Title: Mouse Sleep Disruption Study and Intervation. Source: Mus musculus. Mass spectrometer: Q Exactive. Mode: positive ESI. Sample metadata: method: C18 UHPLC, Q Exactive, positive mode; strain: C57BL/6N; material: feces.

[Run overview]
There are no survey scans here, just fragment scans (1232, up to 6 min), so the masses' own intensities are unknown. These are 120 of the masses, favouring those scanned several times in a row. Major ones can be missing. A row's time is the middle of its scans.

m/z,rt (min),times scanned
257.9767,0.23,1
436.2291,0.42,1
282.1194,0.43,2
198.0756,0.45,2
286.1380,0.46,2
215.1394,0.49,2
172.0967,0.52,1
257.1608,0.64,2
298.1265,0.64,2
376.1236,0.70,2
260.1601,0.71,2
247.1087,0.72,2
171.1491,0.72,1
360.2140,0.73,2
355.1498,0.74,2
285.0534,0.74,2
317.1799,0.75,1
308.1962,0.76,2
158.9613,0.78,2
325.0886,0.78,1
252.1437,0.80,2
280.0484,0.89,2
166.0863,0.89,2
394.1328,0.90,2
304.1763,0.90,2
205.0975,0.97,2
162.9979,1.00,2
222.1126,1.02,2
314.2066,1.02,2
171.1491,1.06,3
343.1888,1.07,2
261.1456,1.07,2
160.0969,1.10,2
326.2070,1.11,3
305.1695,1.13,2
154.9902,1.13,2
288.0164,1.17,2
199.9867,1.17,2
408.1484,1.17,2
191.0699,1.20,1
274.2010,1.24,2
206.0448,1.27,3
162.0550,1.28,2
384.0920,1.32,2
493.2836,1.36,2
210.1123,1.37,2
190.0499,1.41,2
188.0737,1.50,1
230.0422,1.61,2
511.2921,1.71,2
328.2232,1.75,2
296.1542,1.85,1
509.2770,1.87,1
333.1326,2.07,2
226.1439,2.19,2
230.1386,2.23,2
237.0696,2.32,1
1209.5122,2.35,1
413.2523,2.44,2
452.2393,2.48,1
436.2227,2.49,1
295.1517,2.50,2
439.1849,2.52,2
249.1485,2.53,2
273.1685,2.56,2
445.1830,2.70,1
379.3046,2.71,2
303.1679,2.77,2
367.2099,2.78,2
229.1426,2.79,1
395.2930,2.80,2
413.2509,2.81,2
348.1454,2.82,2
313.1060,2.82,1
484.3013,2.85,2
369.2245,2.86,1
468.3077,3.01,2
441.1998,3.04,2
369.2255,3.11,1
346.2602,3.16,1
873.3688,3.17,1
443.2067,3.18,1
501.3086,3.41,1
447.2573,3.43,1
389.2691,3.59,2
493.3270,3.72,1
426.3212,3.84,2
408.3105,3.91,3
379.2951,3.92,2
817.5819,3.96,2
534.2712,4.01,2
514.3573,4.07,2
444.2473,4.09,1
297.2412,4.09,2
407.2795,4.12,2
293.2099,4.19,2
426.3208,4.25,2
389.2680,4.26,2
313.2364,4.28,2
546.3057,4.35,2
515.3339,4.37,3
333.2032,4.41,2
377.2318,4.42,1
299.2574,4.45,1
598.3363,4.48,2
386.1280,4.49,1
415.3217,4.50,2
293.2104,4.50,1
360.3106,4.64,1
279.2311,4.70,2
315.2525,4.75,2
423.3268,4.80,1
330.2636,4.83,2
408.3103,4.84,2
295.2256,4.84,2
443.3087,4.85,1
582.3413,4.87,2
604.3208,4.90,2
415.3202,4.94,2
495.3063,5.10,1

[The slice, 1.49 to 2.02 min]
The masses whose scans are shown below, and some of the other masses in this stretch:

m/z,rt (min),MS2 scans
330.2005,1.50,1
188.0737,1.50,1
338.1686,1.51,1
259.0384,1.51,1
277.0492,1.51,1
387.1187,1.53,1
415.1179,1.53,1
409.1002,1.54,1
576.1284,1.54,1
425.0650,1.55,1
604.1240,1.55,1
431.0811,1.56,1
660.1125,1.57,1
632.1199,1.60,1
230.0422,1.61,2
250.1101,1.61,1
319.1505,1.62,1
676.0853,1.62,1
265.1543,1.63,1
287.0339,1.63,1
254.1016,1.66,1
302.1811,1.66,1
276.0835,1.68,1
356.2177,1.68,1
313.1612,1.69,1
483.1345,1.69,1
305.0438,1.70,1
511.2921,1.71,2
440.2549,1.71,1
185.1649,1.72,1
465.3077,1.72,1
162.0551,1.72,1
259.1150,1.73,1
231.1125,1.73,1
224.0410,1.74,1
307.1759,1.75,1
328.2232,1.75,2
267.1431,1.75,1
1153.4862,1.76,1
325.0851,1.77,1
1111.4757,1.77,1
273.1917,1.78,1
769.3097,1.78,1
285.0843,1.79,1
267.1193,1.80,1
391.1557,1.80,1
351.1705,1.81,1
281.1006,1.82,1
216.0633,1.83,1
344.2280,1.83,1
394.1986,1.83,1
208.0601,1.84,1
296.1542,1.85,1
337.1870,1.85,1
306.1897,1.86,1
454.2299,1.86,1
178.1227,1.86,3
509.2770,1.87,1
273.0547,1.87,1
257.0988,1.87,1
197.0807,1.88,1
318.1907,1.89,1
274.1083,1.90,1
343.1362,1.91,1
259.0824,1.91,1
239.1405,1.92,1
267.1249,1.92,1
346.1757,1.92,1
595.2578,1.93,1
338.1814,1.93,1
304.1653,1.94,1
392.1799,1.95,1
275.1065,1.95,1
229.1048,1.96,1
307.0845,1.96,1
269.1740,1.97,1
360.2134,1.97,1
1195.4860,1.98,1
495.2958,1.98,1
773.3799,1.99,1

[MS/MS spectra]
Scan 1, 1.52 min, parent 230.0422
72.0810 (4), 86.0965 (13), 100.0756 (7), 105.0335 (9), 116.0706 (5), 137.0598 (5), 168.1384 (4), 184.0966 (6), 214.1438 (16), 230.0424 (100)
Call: Fragments with one fitting formula: 116.0706 C5H10NO2+, 72.0810 C4H10N+.

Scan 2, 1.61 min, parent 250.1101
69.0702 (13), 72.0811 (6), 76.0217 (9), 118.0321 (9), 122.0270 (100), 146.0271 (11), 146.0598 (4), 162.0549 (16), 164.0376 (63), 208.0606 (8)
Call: Ion C10H20NO4S+, likely [M+H]+ of C10H19NO4S; structure open. (p = 0.96). Class: Carboxylic acids and derivatives.
Peak assignments: 164.0376: C5H10NO3S+ loss of C5H10O; 146.0598: C9H8NO+; 146.0271: C5H8NO2S+; 122.0270: C3H8NO2S+; 118.0321: C4H8NOS+; 76.0217: C2H6NS+; 72.0811: C4H10N+; 69.0702: C5H9+
Candidates for C10H19NO4S [M+H]+, with the chance of each: N-acetylfelinine*, CC(=O)NC(CSC(C)(C)CCO)C(=O)O (0.17); CC(=O)NC(CSCCC(C)(C)O)C(=O)O (0.04); other (0.79)

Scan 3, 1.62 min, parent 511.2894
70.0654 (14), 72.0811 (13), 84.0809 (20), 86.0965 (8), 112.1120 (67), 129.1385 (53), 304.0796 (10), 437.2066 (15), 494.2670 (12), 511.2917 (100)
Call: Best ion formula, uncertain: C28H39N4O5+. (p = 0.66).
Peak assignments: 511.2917: precursor; 494.2670: C28H36N3O5+ loss of NH3; 437.2066: C25H29N2O5+ loss of C3H10N2; 304.0796: C13H12N4O5+•; 129.1385: C7H17N2+; 112.1120: C7H14N+; 86.0965: C5H12N+; 84.0809: C5H10N+; 72.0811: C4H10N+; 70.0654: C4H8N+

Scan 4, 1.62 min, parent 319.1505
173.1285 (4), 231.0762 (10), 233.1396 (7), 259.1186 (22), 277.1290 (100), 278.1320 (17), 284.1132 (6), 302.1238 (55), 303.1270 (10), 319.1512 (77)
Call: Best ion formula, uncertain: C14H19N6O3+. (p = 0.77).
Peak assignments: 319.1512: precursor; 302.1238: C14H16N5O3+ loss of NH3; 284.1132: C14H14N5O2+ loss of H2O + NH3; 277.1290: C13H17N4O3+ loss of CH2N2; 259.1186: C13H15N4O2+ loss of CH4N2O; 233.1396: C12H17N4O+ loss of C2H2N2O2; 231.0762: C12H11N2O3+ loss of C2H8N4

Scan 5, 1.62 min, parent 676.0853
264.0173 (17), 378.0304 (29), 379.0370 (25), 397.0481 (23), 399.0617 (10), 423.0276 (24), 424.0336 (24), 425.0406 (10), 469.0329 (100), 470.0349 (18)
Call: No confident match or formula.

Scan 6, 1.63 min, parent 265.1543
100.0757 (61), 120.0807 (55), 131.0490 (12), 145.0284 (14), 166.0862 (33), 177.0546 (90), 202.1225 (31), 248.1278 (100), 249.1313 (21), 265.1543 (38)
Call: Composition C14H21N2O3+; not identified further. (p = 1.00).
Peak assignments: 265.1543: precursor; 248.1278: C14H18NO3+ loss of NH3; 202.1225: C13H16NO+ loss of CH5NO2; 177.0546: C10H9O3+ loss of C4H12N2; 166.0862: C9H12NO2+ loss of C5H9NO; 145.0284: C9H5O2+; 131.0490: C9H7O+; 120.0807: C8H10N+; 100.0757: C5H10NO+

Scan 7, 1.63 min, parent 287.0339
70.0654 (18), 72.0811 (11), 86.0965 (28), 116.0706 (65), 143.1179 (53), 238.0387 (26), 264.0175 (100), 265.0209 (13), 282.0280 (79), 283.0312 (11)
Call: Fragments with one fitting formula: 86.0965 C5H12N+, 72.0811 C4H10N+, 70.0654 C4H8N+.

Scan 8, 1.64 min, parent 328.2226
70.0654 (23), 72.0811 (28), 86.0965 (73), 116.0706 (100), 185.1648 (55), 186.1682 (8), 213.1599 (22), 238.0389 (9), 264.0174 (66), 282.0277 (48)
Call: Ion C16H30N3O4+, likely [M+H]+ of C16H29N3O4; structure open. (p = 0.94).
Peak assignments: 213.1599: C11H21N2O2+; 185.1648: C10H21N2O+; 116.0706: C5H10NO2+; 86.0965: C5H12N+; 72.0811: C4H10N+; 70.0654: C4H8N+
Candidates for C16H29N3O4 [M+H]+, with the chance of each: Ile-Val-Pro, CCC(C)C(N)C(=O)NC(C(=O)N1CCCC1C(=O)O)C(C)C (0.10); Val-Ile-Pro, CCC(C)C(NC(=O)C(N)C(C)C)C(=O)N1CCCC1C(=O)O (0.08); Leu-Val-Pro, CC(C)CC(N)C(=O)NC(C(=O)N1CCCC1C(=O)O)C(C)C (0.06); Val-Leu-Pro, CC(C)CC(NC(=O)C(N)C(C)C)C(=O)N1CCCC1C(=O)O (0.04); other (0.72)

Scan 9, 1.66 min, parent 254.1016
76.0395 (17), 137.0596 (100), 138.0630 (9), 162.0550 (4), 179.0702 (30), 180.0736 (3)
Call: Ion C12H16NO5+, likely [M+H]+ of C12H15NO5; structure open. (p = 0.97).
Peak assignments: 179.0702: C10H11O3+ loss of C2H5NO2; 162.0550: C9H8NO2+ loss of C3H8O3; 137.0596: C8H9O2+; 76.0395: C2H6NO2+
Candidates for C12H15NO5 [M+H]+, with the chance of each: 2-[3-(4-hydroxy-3-methoxyphenyl)propanoylamino]acetic acid, COc1cc(CCC(=O)NCC(=O)O)ccc1O (in silico) (0.15); other (0.85)

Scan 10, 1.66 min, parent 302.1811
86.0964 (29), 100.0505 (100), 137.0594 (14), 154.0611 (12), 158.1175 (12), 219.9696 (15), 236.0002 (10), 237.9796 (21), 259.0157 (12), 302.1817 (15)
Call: Fragments with one fitting formula: 86.0964 C5H12N+.

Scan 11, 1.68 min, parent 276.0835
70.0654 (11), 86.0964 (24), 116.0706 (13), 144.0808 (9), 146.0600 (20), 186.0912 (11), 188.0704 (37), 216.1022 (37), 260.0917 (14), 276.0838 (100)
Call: Elutes with scan 9, and together they fit one molecule, C12H15NO5, as [M+H]+ there and [M+Na]+ here. That would make the ion C12H15NNaO5+.
Peak assignments: 276.0838: precursor; 188.0704: C11H10NO2+; 146.0600: C9H8NO+; 144.0808: C10H10N+; 116.0706: C5H10NO2+; 86.0964: C5H12N+; 70.0654: C4H8N+

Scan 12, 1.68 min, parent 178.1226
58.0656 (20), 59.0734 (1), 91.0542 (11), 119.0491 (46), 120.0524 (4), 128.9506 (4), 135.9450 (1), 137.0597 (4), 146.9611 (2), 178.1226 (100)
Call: Likely trimethyl(phenacyl)azanium, C[N+](C)(C)CC(=O)c1ccccc1 (C11H16NO, [M]+). A better scan would help confirm this. (p = 0.72).
Peak assignments: 178.1226: precursor; 119.0491: C8H7O+ (*CC(=O)c1ccccc1); 91.0542: C7H7+ loss of C4H9NO; 58.0656: C3H8N+ dimethyliminium
Candidates for C11H16NO [M]+, with the chance of each: trimethyl(phenacyl)azanium, C[N+](C)(C)CC(=O)c1ccccc1 (0.72); other (0.28)

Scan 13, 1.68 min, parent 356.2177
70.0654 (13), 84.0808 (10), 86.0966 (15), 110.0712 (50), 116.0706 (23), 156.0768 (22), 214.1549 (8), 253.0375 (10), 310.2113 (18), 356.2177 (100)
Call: Ion C17H30N3O5+, likely [M+H]+ of C17H29N3O5; structure open. A better scan would help confirm this. (p = 0.82).
Peak assignments: 356.2177: precursor; 310.2113: C16H28N3O3+ loss of CH2O2; 214.1549: C10H20N3O2+; 156.0768: C6H10N3O2+; 116.0706: C5H10NO2+; 110.0712: C5H8N3+; 86.0966: C5H12N+; 84.0808: C5H10N+; 70.0654: C4H8N+

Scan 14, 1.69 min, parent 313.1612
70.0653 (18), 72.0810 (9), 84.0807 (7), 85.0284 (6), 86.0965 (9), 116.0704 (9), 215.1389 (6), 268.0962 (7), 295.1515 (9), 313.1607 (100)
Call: Mass differences fit H2O to 295.1515. Fragments with one fitting formula: 116.0704 C5H10NO2+, 86.0965 C5H12N+, 85.0284 C4H5O2+, 84.0807 C5H10N+, 72.0810 C4H10N+, 70.0653 C4H8N+. Tentative formulas, best first: C11H25N2O8+ 0.11.

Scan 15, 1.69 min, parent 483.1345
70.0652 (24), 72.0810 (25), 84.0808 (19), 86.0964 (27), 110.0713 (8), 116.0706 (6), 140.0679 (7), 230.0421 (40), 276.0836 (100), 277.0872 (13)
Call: Fragments with one fitting formula: 116.0706 C5H10NO2+, 86.0964 C5H12N+, 84.0808 C5H10N+, 72.0810 C4H10N+, 70.0652 C4H8N+.

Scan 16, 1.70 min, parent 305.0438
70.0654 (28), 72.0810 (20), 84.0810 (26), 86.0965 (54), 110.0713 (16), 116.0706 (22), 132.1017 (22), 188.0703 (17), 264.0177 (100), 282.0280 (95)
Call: Fragments with one fitting formula: 116.0706 C5H10NO2+, 86.0965 C5H12N+, 84.0810 C5H10N+, 72.0810 C4H10N+, 70.0654 C4H8N+.

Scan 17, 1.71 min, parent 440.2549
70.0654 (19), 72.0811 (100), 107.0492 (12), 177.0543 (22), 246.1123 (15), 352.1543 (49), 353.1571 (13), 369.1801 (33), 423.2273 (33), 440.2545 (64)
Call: Mass differences fit NH3 to 423.2273. Fragments with one fitting formula: 107.0492 C7H7O+, 72.0811 C4H10N+, 70.0654 C4H8N+. Tentative formulas, best first: C25H34N3O4+ 0.48.

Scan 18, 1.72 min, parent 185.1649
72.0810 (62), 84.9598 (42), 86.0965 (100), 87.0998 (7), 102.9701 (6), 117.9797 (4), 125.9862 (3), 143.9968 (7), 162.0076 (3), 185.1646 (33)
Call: Best ion formula, uncertain: C10H21N2O+. Possibly formed in the source. (p = 0.90).
Peak assignments: 185.1646: precursor; 86.0965: C5H12N+ loss of C5H9NO; 72.0810: C4H10N+

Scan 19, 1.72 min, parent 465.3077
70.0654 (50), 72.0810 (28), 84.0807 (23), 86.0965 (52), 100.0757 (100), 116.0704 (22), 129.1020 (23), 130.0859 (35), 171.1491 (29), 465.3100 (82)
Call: Ion C24H41N4O5+, likely [M+H]+ of C24H40N4O5; structure open. (p = 0.73).
Peak assignments: 465.3100: precursor; 171.1491: C9H19N2O+; 130.0859: C6H12NO2+; 129.1020: C6H13N2O+; 116.0704: C5H10NO2+; 100.0757: C5H10NO+; 86.0965: C5H12N+; 84.0807: C5H10N+; 72.0810: C4H10N+; 70.0654: C4H8N+
Candidates for C24H40N4O5 [M+H]+, with the chance of each: CC(=O)NCCCNCCCCN(CCCNC(=O)C(C)O)C(=O)CCc1ccc(O)cc1 (in silico) (0.11); other (0.89)

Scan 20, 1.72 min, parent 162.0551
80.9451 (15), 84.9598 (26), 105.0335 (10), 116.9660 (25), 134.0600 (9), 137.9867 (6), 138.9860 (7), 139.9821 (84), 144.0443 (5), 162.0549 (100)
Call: Probably not a sample metabolite as such: magnesium adduct ion, MgC3H12N3OS+. (p = 0.56)

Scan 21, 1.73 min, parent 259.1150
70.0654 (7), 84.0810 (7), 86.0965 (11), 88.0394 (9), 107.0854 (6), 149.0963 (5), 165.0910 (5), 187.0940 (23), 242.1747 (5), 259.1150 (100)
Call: Fragments with one fitting formula: 149.0963 C10H13O+, 107.0854 C8H11+, 88.0394 C3H6NO2+, 86.0965 C5H12N+, 84.0810 C5H10N+, 70.0654 C4H8N+.

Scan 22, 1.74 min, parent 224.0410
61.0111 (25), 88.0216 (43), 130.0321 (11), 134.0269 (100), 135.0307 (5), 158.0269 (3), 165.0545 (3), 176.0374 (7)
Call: [M+H]+ of C7H13NO3S2; best candidate, uncertain: 2-acetamido-3-(methylsulfanylmethylsulfanyl)propanoic acid, CSCSCC(NC(C)=O)C(=O)O. (p = 0.68).
Peak assignments: 176.0374: C6H10NO3S+ loss of CH4S; 134.0269: C4H8NO2S+ loss of C3H6OS; 130.0321: C5H8NOS+ loss of C2H6O2S; 88.0216: C3H6NS+; 61.0111: C2H5S+
Candidates for C7H13NO3S2 [M+H]+, with the chance of each: 2-acetamido-3-(methylsulfanylmethylsulfanyl)propanoic acid, CSCSCC(NC(C)=O)C(=O)O (0.68); other (0.32)

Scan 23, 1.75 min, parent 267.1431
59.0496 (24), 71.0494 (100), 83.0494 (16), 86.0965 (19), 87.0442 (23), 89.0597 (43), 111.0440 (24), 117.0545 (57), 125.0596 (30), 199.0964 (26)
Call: Fragments with one fitting formula: 117.0545 C5H9O3+, 89.0597 C4H9O2+, 87.0442 C4H7O2+, 86.0965 C5H12N+, 83.0494 C5H7O+, 71.0494 C4H7O+, 59.0496 C3H7O+.

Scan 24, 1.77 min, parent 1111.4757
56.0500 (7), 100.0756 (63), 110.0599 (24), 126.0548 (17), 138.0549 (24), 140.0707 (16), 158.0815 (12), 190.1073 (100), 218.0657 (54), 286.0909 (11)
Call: Fragments with one fitting formula: 158.0815 C7H12NO3+, 140.0707 C7H10NO2+, 56.0500 C3H6N+.

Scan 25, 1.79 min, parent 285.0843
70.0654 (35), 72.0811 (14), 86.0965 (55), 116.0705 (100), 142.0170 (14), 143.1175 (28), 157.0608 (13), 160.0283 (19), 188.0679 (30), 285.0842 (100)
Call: Fragments with one fitting formula: 157.0608 C6H9N2O3+, 116.0705 C5H10NO2+, 86.0965 C5H12N+, 72.0811 C4H10N+, 70.0654 C4H8N+. Tentative formulas, best first: C8H18N2O7P+ 0.28.

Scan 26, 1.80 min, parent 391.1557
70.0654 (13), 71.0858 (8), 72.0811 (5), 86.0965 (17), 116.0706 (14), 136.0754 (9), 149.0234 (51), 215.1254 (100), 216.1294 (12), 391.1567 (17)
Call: Mass differences fit C6H8O6 to 215.1254. Fragments with one fitting formula: 116.0706 C5H10NO2+, 86.0965 C5H12N+, 72.0811 C4H10N+, 71.0858 C5H11+, 70.0654 C4H8N+.

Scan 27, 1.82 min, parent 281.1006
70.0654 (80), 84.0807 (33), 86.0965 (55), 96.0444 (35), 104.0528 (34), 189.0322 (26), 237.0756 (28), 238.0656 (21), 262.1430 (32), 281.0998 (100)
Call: Best ion formula, uncertain: C10H13N6O4+. The call may need more than this one scan. (p = 0.69).
Peak assignments: 281.0998: precursor; 96.0444: C5H6NO+; 84.0807: C5H10N+; 70.0654: C4H8N+
Candidates for C10H12N6O4 [M+H]+, with the chance of each: 3-hydroxy-2-(7H-purin-6-ylcarbamoylamino)butanoic acid, CC(O)C(NC(=O)Nc1ncnc2nc[nH]c12)C(=O)O (0.46); other (0.54)

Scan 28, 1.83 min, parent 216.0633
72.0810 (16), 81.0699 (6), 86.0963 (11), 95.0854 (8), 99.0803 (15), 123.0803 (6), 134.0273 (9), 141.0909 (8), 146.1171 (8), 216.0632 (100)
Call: Composition C10H11NNaO3+; not identified further. This ion alone may not settle the call.

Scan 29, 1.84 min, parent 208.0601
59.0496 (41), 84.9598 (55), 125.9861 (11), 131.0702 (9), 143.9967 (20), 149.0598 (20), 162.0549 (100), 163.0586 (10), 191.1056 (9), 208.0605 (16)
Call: Ion C10H10NO4+, likely [M+H]+ of C10H9NO4; structure open.

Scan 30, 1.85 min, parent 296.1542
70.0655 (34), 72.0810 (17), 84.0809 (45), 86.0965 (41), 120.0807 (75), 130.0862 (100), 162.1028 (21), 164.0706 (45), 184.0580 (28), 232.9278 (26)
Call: Fragments with one fitting formula: 120.0807 C8H10N+, 86.0965 C5H12N+, 84.0809 C5H10N+, 72.0810 C4H10N+, 70.0655 C4H8N+.

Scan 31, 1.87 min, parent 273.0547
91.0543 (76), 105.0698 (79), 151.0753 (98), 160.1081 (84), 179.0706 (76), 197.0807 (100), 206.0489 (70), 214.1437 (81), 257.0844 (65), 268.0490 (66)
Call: Fragments with one fitting formula: 105.0698 C8H9+, 91.0543 C7H7+.

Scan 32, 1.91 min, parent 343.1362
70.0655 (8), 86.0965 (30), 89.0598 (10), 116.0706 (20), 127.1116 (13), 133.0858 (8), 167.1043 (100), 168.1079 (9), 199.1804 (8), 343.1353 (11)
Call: Mass differences fit C6H8O6 to 167.1043. Fragments with one fitting formula: 116.0706 C5H10NO2+, 89.0598 C4H9O2+, 86.0965 C5H12N+, 70.0655 C4H8N+.

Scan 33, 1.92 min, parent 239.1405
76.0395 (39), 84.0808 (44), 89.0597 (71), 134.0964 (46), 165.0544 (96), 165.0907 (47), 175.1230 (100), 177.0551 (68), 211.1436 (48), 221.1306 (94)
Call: Mass differences fit H2O to 221.1306. Fragments with one fitting formula: 134.0964 C9H12N+, 89.0597 C4H9O2+, 84.0808 C5H10N+, 76.0395 C2H6NO2+.

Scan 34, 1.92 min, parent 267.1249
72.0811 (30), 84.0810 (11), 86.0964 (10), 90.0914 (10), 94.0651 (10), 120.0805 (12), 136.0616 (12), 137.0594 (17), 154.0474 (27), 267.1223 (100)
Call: Fragments with one fitting formula: 120.0805 C8H10N+, 94.0651 C6H8N+, 86.0964 C5H12N+, 84.0810 C5H10N+, 72.0811 C4H10N+.

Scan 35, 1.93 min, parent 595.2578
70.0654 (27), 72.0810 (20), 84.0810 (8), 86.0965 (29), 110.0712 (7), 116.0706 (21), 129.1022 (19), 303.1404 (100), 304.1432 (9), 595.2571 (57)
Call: Fragments with one fitting formula: 116.0706 C5H10NO2+, 86.0965 C5H12N+, 84.0810 C5H10N+, 72.0810 C4H10N+, 70.0654 C4H8N+.

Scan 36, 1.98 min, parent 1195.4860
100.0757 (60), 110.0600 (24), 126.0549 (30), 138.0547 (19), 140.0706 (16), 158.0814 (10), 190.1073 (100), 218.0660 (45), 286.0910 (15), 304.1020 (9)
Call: Fragments with one fitting formula: 158.0814 C7H12NO3+, 140.0706 C7H10NO2+.

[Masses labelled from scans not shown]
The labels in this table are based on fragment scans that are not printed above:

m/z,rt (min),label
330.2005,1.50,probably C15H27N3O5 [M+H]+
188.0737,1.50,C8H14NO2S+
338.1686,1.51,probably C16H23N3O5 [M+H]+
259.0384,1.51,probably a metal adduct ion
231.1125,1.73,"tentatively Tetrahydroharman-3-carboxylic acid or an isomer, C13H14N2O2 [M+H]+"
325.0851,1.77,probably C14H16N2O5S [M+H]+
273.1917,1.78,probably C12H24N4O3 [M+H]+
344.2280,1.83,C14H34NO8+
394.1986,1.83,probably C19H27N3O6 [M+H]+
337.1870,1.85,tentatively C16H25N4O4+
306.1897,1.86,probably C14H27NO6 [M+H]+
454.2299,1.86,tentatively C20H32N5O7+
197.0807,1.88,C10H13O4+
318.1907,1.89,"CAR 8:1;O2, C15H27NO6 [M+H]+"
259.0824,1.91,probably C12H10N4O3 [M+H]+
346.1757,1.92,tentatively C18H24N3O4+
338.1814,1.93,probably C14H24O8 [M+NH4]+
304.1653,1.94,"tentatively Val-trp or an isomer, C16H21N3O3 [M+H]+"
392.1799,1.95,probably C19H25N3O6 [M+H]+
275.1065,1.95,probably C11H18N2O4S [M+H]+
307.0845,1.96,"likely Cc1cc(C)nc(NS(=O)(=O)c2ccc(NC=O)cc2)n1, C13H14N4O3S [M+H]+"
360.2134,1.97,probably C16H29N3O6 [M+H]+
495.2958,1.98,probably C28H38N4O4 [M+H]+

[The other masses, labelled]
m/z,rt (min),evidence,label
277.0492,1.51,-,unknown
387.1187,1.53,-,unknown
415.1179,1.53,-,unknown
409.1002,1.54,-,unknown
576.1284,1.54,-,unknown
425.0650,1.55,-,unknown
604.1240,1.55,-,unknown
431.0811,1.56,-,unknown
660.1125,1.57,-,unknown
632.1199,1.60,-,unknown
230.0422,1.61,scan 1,unknown
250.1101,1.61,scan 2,probably C10H19NO4S [M+H]+
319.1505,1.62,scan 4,tentatively C14H19N6O3+
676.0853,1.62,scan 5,unknown
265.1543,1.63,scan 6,C14H21N2O3+
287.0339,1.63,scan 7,unknown
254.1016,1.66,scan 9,probably C12H15NO5 [M+H]+
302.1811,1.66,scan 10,unknown
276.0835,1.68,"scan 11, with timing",probably [M+Na]+ of the molecule that gives 254.1016 (C12H15NO5)
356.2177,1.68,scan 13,probably C17H29N3O5 [M+H]+
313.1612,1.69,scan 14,unknown
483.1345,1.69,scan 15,unknown
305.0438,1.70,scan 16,unknown
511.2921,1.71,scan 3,tentatively C28H39N4O5+
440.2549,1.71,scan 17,unknown
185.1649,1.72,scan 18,tentatively C10H21N2O+
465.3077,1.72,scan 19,probably C24H40N4O5 [M+H]+
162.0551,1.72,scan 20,probably a magnesium adduct ion
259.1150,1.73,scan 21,unknown
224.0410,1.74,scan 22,"tentatively 2-acetamido-3-(methylsulfanylmethylsulfanyl)propanoic acid, C7H13NO3S2 [M+H]+"
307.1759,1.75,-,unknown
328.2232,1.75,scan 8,probably C16H29N3O4 [M+H]+
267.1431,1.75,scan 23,unknown
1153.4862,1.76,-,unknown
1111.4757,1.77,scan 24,unknown
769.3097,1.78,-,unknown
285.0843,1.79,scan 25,unknown
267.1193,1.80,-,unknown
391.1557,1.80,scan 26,unknown
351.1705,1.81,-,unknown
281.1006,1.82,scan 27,tentatively C10H13N6O4+
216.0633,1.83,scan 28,probably C10H11NNaO3+
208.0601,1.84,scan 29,probably C10H9NO4 [M+H]+
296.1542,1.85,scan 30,unknown
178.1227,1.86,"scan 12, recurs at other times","likely trimethyl(phenacyl)azanium, C11H16NO [M]+ (perhaps background, or a peak's tail)"
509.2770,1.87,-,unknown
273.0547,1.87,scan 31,unknown
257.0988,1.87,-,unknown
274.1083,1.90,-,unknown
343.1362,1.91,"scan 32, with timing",probably [M+Na]+ of the molecule that gives 338.1814 (C14H24O8)
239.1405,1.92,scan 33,unknown
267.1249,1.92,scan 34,unknown
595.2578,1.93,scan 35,unknown
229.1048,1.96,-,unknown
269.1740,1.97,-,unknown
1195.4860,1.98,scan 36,unknown
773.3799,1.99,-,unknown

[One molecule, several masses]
- At 1.66 min, 2 masses probably come from one molecule, C12H15NO5: 254.1016 [M+H]+ and 276.0835 [M+Na]+.
- At 1.93 min, 2 masses probably come from one molecule, C14H24O8: 338.1814 [M+NH4]+ and 343.1362 [M+Na]+.